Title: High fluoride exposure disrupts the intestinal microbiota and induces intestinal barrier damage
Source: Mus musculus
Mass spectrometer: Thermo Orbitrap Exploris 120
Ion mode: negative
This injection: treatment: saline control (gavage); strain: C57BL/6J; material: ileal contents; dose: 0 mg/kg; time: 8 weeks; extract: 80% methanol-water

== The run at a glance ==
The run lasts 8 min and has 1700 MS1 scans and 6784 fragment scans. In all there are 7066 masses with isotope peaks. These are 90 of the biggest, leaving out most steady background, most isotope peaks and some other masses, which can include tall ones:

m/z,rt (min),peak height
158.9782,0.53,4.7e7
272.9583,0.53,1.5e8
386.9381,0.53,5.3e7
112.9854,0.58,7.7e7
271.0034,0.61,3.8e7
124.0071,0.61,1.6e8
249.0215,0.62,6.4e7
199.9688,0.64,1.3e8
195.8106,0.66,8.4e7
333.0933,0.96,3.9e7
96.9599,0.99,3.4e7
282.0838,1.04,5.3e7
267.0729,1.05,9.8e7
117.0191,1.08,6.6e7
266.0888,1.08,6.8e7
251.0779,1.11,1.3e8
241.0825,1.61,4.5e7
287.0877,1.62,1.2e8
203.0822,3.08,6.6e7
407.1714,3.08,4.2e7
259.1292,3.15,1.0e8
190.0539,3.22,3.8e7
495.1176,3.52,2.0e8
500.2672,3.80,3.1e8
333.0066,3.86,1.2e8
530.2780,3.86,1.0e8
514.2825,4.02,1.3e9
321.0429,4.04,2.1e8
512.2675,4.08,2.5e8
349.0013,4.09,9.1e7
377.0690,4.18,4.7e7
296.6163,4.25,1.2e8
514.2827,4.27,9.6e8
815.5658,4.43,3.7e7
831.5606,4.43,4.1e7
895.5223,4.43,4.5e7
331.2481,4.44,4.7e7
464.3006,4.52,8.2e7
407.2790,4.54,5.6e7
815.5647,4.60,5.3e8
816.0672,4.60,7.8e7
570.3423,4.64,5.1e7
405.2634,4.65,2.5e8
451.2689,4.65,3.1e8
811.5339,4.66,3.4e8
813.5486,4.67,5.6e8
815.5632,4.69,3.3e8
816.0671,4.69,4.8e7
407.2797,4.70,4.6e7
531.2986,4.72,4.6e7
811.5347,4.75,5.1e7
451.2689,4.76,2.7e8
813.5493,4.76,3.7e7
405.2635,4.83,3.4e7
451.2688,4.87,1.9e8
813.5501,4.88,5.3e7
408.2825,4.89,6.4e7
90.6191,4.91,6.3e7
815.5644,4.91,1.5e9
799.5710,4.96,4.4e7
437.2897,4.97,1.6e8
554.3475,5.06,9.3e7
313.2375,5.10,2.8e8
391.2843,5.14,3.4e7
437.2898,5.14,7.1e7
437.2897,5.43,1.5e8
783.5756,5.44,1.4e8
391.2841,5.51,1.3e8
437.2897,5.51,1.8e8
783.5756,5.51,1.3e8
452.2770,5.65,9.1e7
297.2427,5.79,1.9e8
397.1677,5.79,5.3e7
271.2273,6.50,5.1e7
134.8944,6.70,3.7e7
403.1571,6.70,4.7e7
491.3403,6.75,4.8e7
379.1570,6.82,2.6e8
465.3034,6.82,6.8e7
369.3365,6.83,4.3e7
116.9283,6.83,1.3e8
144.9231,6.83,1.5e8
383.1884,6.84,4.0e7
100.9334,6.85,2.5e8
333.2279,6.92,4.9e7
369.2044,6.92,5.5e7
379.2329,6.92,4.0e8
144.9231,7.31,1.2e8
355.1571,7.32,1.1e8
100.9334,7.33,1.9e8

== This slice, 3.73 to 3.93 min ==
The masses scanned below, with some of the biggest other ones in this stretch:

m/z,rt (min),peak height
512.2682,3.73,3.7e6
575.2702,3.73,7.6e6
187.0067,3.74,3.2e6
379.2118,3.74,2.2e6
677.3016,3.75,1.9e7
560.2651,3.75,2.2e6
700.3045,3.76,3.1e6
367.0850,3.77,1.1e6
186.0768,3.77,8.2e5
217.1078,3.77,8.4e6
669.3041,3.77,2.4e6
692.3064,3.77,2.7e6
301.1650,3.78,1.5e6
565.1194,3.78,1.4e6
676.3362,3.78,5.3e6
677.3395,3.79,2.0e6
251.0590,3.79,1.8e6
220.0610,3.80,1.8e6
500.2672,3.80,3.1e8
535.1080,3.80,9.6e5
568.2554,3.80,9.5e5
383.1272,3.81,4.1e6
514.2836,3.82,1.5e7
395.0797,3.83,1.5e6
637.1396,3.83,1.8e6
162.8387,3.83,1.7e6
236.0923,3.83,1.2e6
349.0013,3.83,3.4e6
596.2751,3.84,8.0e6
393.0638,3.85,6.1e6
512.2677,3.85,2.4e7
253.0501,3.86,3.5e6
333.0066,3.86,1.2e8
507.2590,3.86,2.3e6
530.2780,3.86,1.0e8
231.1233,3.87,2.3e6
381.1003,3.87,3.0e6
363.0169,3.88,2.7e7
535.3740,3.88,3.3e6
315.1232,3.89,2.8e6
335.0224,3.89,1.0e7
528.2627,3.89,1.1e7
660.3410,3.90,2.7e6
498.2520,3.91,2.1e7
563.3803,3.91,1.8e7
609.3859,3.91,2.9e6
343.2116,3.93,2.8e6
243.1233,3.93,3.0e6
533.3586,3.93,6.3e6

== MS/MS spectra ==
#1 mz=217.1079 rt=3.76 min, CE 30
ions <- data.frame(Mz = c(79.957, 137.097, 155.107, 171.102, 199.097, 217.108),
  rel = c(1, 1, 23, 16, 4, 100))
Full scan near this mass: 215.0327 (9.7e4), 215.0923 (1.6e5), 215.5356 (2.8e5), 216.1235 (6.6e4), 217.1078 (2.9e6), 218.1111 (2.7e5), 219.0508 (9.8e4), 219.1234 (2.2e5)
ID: C10H18O5, [M-H]-: 4-hydroxydecanedioic acid or an isomer (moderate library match). C(CCCC(O)CCC(=O)O)CC(=O)O.
Annotated peaks:
  m/z 137.097 C9H13O- (loss of CH4O4)
  m/z 155.107 C9H15O2- (loss of CH2O3)
  m/z 171.102 C9H15O3- (loss of CH2O2)
  m/z 199.097 C10H15O4- (loss of H2O)
  m/z 217.108 precursor

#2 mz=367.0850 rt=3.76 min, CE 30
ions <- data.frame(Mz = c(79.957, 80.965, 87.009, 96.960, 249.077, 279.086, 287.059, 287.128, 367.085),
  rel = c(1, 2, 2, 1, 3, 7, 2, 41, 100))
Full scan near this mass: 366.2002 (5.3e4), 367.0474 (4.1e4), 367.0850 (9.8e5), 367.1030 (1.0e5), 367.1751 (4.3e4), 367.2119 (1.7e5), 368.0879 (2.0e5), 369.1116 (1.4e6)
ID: Likely formula C17H20O7S ([M-H]-, ion C17H19O7S-).
Annotated peaks:
  m/z 80.965 HO3S-
  m/z 249.077 C13H13O5- (loss of C4H6O2S)
  m/z 279.086 C14H15O6- (loss of C3H4OS)
  m/z 287.059 C12H15O6S- (loss of C5H4O)
  m/z 287.128 C17H19O4- (loss of SO3)
  m/z 367.085 precursor

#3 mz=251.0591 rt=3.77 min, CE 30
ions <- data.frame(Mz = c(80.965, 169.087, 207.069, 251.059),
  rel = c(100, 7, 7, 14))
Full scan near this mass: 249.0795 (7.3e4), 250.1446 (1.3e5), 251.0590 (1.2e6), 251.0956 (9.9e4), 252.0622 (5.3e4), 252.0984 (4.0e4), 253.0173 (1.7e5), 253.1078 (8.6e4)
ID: Likely formula C9H16O6S ([M-H]-, ion C9H15O6S-).
Annotated peaks:
  m/z 80.965 HO3S- (loss of C9H14O3)
  m/z 169.087 C9H13O3- (loss of H2O3S)
  m/z 207.069 C8H15O4S- (loss of CO2)
  m/z 251.059 precursor

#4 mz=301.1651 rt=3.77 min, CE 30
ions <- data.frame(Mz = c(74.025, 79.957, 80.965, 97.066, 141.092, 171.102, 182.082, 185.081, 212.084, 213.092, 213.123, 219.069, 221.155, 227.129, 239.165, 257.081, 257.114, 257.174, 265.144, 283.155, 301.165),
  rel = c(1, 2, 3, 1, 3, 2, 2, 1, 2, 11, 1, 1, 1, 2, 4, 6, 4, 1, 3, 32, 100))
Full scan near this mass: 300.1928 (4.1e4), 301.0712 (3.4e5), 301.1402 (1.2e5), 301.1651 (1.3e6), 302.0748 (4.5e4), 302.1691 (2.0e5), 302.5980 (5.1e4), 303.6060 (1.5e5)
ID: Likely formula C15H26O6 ([M-H]-, ion C15H25O6-).
Annotated peaks:
  m/z 141.092 C8H13O2- (loss of C7H12O4)
  m/z 171.102 C9H15O3- (loss of C6H10O3)
  m/z 185.081 C9H13O4- (loss of C6H12O2)
  m/z 213.092 C14H13O2-
  m/z 221.155 C14H21O2- (loss of CH4O4)
  m/z 227.129 C12H19O4- (loss of C3H6O2)
  m/z 239.165 C14H23O3- (loss of CH2O3)
  m/z 265.144 C15H21O4- (loss of 2 H2O)
  m/z 283.155 C15H23O5- (loss of H2O)
  m/z 301.165 precursor

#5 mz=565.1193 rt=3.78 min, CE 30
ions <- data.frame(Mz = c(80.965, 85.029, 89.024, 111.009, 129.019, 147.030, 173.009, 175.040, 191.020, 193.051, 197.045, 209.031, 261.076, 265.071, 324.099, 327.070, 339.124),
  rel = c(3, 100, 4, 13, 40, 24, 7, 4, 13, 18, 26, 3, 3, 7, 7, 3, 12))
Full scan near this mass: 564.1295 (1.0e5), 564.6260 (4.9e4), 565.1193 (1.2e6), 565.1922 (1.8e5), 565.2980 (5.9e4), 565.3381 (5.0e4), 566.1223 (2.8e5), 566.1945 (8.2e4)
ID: Likely formula C25H26O15 ([M-H]-, ion C25H25O15-).
Ranked candidates for C25H26O15 [M-H]-:
  COc1cc(C=CC(=O)OC(C(=O)O)C(O)C(O)C(OC(=O)c2cc(OC)c(O)c(OC)c2)C(=O)O)ccc1O (in silico) 0.09
  COc1cc(C=CC(=O)OC(C(O)C(=O)O)C(O)C(OC(=O)c2cc(OC)c(O)c(OC)c2)C(=O)O)ccc1O (in silico) 0.04
  COc1cc(C=CC(=O)OC(C(OC(=O)c2cc(OC)c(O)c(OC)c2)C(=O)O)C(O)C(O)C(=O)O)ccc1O (in silico) 0.03
  something else 0.84
Annotated peaks:
  m/z 85.029 C4H5O2-
  m/z 111.009 C5H3O3-
  m/z 129.019 C5H5O4-
  m/z 147.030 C5H7O5-
  m/z 173.009 C6H5O6-
  m/z 191.020 C6H7O7-
  m/z 193.051 C10H9O4-
  m/z 197.045 C9H9O5-
  m/z 265.071 C13H13O6-
  m/z 339.124 C20H19O5-

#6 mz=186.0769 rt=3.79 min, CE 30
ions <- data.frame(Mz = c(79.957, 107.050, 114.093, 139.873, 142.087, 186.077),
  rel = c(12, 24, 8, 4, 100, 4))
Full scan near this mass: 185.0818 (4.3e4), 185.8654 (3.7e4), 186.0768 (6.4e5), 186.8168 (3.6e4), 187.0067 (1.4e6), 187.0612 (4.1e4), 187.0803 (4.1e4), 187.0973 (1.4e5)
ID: Likely formula C8H13NO4 ([M-H]-, ion C8H12NO4-).
Annotated peaks:
  m/z 107.050 C7H7O- (loss of CH5NO3)
  m/z 114.093 C6H12NO- (loss of C2O3)
  m/z 142.087 C7H12NO2- (loss of CO2)
  m/z 186.077 precursor

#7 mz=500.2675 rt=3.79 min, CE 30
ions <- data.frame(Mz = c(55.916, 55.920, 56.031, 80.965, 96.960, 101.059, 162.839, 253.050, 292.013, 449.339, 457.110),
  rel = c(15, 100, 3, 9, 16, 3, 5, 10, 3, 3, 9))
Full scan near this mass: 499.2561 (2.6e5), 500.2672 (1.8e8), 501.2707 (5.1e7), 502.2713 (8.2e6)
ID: Best ion formula, uncertain: C25H42NO7S-. This scan alone may not settle the call. Much of the strong signal is not assigned to this ion.

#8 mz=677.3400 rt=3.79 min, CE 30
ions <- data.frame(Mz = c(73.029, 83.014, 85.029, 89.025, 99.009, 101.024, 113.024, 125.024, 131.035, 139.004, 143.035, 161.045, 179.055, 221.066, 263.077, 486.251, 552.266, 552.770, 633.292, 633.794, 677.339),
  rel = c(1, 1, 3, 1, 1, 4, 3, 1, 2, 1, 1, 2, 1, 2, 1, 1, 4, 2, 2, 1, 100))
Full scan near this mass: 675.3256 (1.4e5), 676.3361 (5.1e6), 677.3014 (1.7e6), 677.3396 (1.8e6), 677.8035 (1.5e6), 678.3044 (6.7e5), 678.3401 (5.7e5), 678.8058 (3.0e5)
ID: No confident match or formula. The spectrum may be mixed.

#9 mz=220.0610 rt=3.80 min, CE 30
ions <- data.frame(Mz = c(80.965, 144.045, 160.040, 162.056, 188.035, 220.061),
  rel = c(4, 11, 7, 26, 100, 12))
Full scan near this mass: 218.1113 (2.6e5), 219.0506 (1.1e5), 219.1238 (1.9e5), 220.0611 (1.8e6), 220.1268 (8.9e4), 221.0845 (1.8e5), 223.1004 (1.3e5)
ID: Likely formula C11H11NO4 ([M-H]-, ion C11H10NO4-).
Annotated peaks:
  m/z 144.045 C9H6NO- (loss of C2H4O3)
  m/z 160.040 C9H6NO2- (loss of C2H4O2)
  m/z 162.056 C9H8NO2- (loss of C2H2O2)
  m/z 188.035 C10H6NO3- (loss of CH4O)
  m/z 220.061 precursor

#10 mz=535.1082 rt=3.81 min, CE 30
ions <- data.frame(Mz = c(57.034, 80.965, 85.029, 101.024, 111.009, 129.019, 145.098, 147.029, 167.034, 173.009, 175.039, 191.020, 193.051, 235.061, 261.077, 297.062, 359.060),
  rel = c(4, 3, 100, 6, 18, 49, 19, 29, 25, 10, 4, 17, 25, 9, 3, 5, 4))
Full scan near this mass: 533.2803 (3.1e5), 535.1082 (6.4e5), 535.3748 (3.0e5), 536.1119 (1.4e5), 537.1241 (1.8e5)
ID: Likely formula C24H24O14 ([M-H]-, ion C24H23O14-). Class: Organooxygen compounds.
Ranked candidates for C24H24O14 [M-H]-:
  COc1cc(C=CC(=O)OC(C(=O)O)C(O)C(O)C(OC(=O)c2ccc(O)c(OC)c2)C(=O)O)ccc1O (in silico) 0.06
  COc1cc(C=CC(=O)OC(C(O)C(=O)O)C(O)C(OC(=O)c2ccc(O)c(OC)c2)C(=O)O)ccc1O (in silico) 0.03
  COc1cc(C=CC(=O)OC(C(=O)O)C(O)C(OC(=O)c2ccc(O)c(OC)c2)C(O)C(=O)O)ccc1O (in silico) 0.03
  something else 0.88
Annotated peaks:
  m/z 85.029 C4H5O2-
  m/z 101.024 C4H5O3-
  m/z 111.009 C5H3O3-
  m/z 129.019 C5H5O4-
  m/z 147.029 C5H7O5-
  m/z 167.034 C8H7O4-
  m/z 173.009 C6H5O6-
  m/z 191.020 C6H7O7-
  m/z 193.051 C10H9O4-
  m/z 235.061 C12H11O5-

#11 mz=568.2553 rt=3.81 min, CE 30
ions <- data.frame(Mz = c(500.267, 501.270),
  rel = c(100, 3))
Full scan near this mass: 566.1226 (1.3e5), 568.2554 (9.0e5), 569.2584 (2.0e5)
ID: Best ion formula, uncertain: C26H43NNaO9S-. Another ion of the same compound would help confirm this.
Annotated peaks:
  m/z 500.267 C25H42NO7S- (loss of CHNaO2)

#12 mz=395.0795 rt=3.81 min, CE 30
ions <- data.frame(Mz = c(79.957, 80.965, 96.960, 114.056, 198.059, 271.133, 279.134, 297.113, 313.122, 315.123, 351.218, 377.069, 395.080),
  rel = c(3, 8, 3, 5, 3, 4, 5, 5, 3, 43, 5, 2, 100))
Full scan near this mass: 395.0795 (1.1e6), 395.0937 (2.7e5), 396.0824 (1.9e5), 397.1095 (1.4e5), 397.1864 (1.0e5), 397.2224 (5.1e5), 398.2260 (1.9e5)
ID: Likely formula C18H20O8S ([M-H]-, ion C18H19O8S-).
Annotated peaks:
  m/z 80.965 HO3S-
  m/z 96.960 HO4S-
  m/z 271.133 C17H19O3- (loss of CO5S)
  m/z 297.113 C18H17O4- (loss of H2O4S)
  m/z 315.123 C18H19O5- (loss of SO3)
  m/z 377.069 C18H17O7S- (loss of H2O)
  m/z 395.080 precursor

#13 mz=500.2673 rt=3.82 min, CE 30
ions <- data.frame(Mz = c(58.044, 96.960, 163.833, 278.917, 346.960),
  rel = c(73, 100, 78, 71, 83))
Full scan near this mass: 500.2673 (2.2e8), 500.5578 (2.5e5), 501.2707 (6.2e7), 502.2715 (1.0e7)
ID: Best ion formula, uncertain: C25H42NO7S-. This scan alone may not settle the call. Much of the strong signal is not assigned to this ion.

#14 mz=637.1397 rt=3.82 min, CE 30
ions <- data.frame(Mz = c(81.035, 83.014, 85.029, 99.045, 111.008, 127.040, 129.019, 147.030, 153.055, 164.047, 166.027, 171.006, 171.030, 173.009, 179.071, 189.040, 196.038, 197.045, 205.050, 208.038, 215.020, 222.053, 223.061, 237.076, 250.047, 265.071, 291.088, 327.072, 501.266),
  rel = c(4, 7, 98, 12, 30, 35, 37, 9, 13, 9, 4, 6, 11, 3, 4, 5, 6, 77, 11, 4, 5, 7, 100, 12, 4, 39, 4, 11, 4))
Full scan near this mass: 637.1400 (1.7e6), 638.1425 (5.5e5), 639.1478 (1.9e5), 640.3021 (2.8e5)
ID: Likely formula C28H30O17 ([M-H]-, ion C28H29O17-).
Annotated peaks:
  m/z 83.014 C4H3O2-
  m/z 85.029 C4H5O2-
  m/z 99.045 C5H7O2-
  m/z 111.008 C5H3O3-
  m/z 127.040 C6H7O3-
  m/z 129.019 C5H5O4-
  m/z 147.030 C5H7O5-
  m/z 153.055 C8H9O3-
  m/z 171.030 C7H7O5-
  m/z 179.071 C10H11O3-
  m/z 189.040 C7H9O6-
  m/z 197.045 C9H9O5-
  m/z 205.050 C11H9O4-
  m/z 215.020 C8H7O7-
  m/z 223.061 C11H11O5-
  m/z 237.076 C12H13O5-
  m/z 265.071 C13H13O6-
  m/z 327.072 C14H15O9-

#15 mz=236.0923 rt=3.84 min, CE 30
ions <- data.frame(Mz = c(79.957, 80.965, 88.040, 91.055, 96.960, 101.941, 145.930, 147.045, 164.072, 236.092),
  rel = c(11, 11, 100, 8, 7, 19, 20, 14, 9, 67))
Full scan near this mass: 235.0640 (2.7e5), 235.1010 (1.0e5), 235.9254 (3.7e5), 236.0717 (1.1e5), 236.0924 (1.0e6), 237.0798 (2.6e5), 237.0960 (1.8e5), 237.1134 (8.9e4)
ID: Likely N-lactoyl-phenylalanine, CC(O)C(=O)NC(Cc1ccccc1)C(=O)O or a close isomer (C12H15NO4, [M-H]-). Class: Carboxylic acids and derivatives.
Ranked candidates for C12H15NO4 [M-H]-:
  N-lactoyl-phenylalanine, CC(O)C(=O)NC(Cc1ccccc1)C(=O)O 0.48
  1-carboxyethylphenylalanine, CC(NC(Cc1ccccc1)C(=O)O)C(=O)O 0.11
  2-[(2-methoxyacetyl)amino]-3-phenylpropanoic acid, COCC(=O)NC(Cc1ccccc1)C(=O)O 0.03
  something else 0.38
Annotated peaks:
  m/z 88.040 C3H6NO2- (loss of C9H8O2)
  m/z 91.055 C7H7- (loss of C5H7NO4)
  m/z 147.045 C9H7O2- (loss of C3H7NO2)
  m/z 164.072 C9H10NO2- (loss of C3H4O2)
  m/z 236.092 precursor

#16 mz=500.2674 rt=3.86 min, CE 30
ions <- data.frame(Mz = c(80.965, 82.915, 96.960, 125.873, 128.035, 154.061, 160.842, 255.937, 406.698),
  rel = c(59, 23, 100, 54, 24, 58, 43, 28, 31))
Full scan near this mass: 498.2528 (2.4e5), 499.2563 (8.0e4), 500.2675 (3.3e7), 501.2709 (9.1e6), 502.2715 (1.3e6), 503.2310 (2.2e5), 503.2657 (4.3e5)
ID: Best ion formula, uncertain: C25H42NO7S-. This scan alone may not settle the call. Much of the strong signal is not assigned to this ion.

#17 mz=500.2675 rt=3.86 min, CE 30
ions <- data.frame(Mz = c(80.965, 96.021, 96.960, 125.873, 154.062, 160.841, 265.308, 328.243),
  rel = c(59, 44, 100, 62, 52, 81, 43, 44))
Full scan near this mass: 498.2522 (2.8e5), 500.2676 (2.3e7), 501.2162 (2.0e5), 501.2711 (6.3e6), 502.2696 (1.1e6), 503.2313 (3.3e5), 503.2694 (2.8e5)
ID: Best ion formula, uncertain: C25H42NO7S-. This scan alone may not settle the call.
Annotated peaks:
  m/z 80.965 HO3S-
  m/z 96.021 C5H4O2-•
  m/z 96.960 HO4S-

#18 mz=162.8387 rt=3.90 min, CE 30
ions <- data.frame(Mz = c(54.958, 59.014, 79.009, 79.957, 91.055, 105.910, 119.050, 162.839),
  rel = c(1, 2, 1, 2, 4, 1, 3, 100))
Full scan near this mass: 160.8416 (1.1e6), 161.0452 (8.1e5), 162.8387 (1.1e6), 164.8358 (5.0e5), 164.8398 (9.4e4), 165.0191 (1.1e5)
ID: Unassigned.

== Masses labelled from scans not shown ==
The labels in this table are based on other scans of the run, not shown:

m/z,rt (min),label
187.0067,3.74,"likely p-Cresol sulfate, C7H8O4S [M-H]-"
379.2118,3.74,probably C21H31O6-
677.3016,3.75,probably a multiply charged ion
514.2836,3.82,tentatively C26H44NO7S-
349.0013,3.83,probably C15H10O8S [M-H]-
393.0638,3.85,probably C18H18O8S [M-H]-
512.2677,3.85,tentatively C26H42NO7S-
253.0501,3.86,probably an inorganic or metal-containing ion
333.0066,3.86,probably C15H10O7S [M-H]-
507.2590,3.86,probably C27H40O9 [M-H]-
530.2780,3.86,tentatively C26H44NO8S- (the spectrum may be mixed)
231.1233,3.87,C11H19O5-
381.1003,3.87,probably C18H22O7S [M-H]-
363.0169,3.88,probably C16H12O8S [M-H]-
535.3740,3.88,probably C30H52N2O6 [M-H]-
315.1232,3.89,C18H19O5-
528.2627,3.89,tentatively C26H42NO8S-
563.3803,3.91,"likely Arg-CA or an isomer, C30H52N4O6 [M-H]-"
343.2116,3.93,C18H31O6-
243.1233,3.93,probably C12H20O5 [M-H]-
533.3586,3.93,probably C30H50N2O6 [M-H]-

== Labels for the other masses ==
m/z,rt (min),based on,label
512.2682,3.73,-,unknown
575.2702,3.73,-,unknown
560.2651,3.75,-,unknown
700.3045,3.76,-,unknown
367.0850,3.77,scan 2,probably C17H20O7S [M-H]-
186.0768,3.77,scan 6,probably C8H13NO4 [M-H]-
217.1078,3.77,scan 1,"tentatively 4-hydroxydecanedioic acid or an isomer, C10H18O5 [M-H]-"
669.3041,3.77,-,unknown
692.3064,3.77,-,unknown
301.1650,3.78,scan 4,probably C15H26O6 [M-H]-
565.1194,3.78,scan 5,probably C25H26O15 [M-H]-
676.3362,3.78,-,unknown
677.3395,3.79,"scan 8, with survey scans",probably an isotope peak of 676.3362
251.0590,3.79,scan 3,probably C9H16O6S [M-H]-
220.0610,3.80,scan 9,probably C11H11NO4 [M-H]-
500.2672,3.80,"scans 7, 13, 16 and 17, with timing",probably [M+HCOO]- of the molecule that gives 514.2836 (tentatively C24H41NO5S)
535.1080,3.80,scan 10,probably C24H24O14 [M-H]-
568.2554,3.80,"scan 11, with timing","tentatively C26H43NNaO9S-, though it may just be [M+CF3COO]- of the molecule that gives 514.2836 (tentatively C24H41NO5S)"
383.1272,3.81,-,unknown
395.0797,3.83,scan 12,probably C18H20O8S [M-H]-
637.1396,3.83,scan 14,probably C28H30O17 [M-H]-
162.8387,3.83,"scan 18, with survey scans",probably an isotope peak of 160.8416
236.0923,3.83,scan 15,"likely N-lactoyl-phenylalanine or an isomer, C12H15NO4 [M-H]-"
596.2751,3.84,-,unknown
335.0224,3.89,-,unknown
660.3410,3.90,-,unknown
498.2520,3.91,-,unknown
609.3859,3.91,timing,probably [M+HCOO]- of the molecule that gives 563.3803 (likely Arg-CA or an isomer)

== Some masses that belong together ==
- At 3.82 min, 2 masses probably come from one molecule, C24H41NO5S: 514.2836 [M+CH3COO]- and 500.2672 [M+HCOO]-.
- At 3.91 min, 2 masses probably come from one molecule, likely Arg-CA or an isomer (C30H52N4O6): 563.3803 [M-H]- and 609.3859 [M+HCOO]-.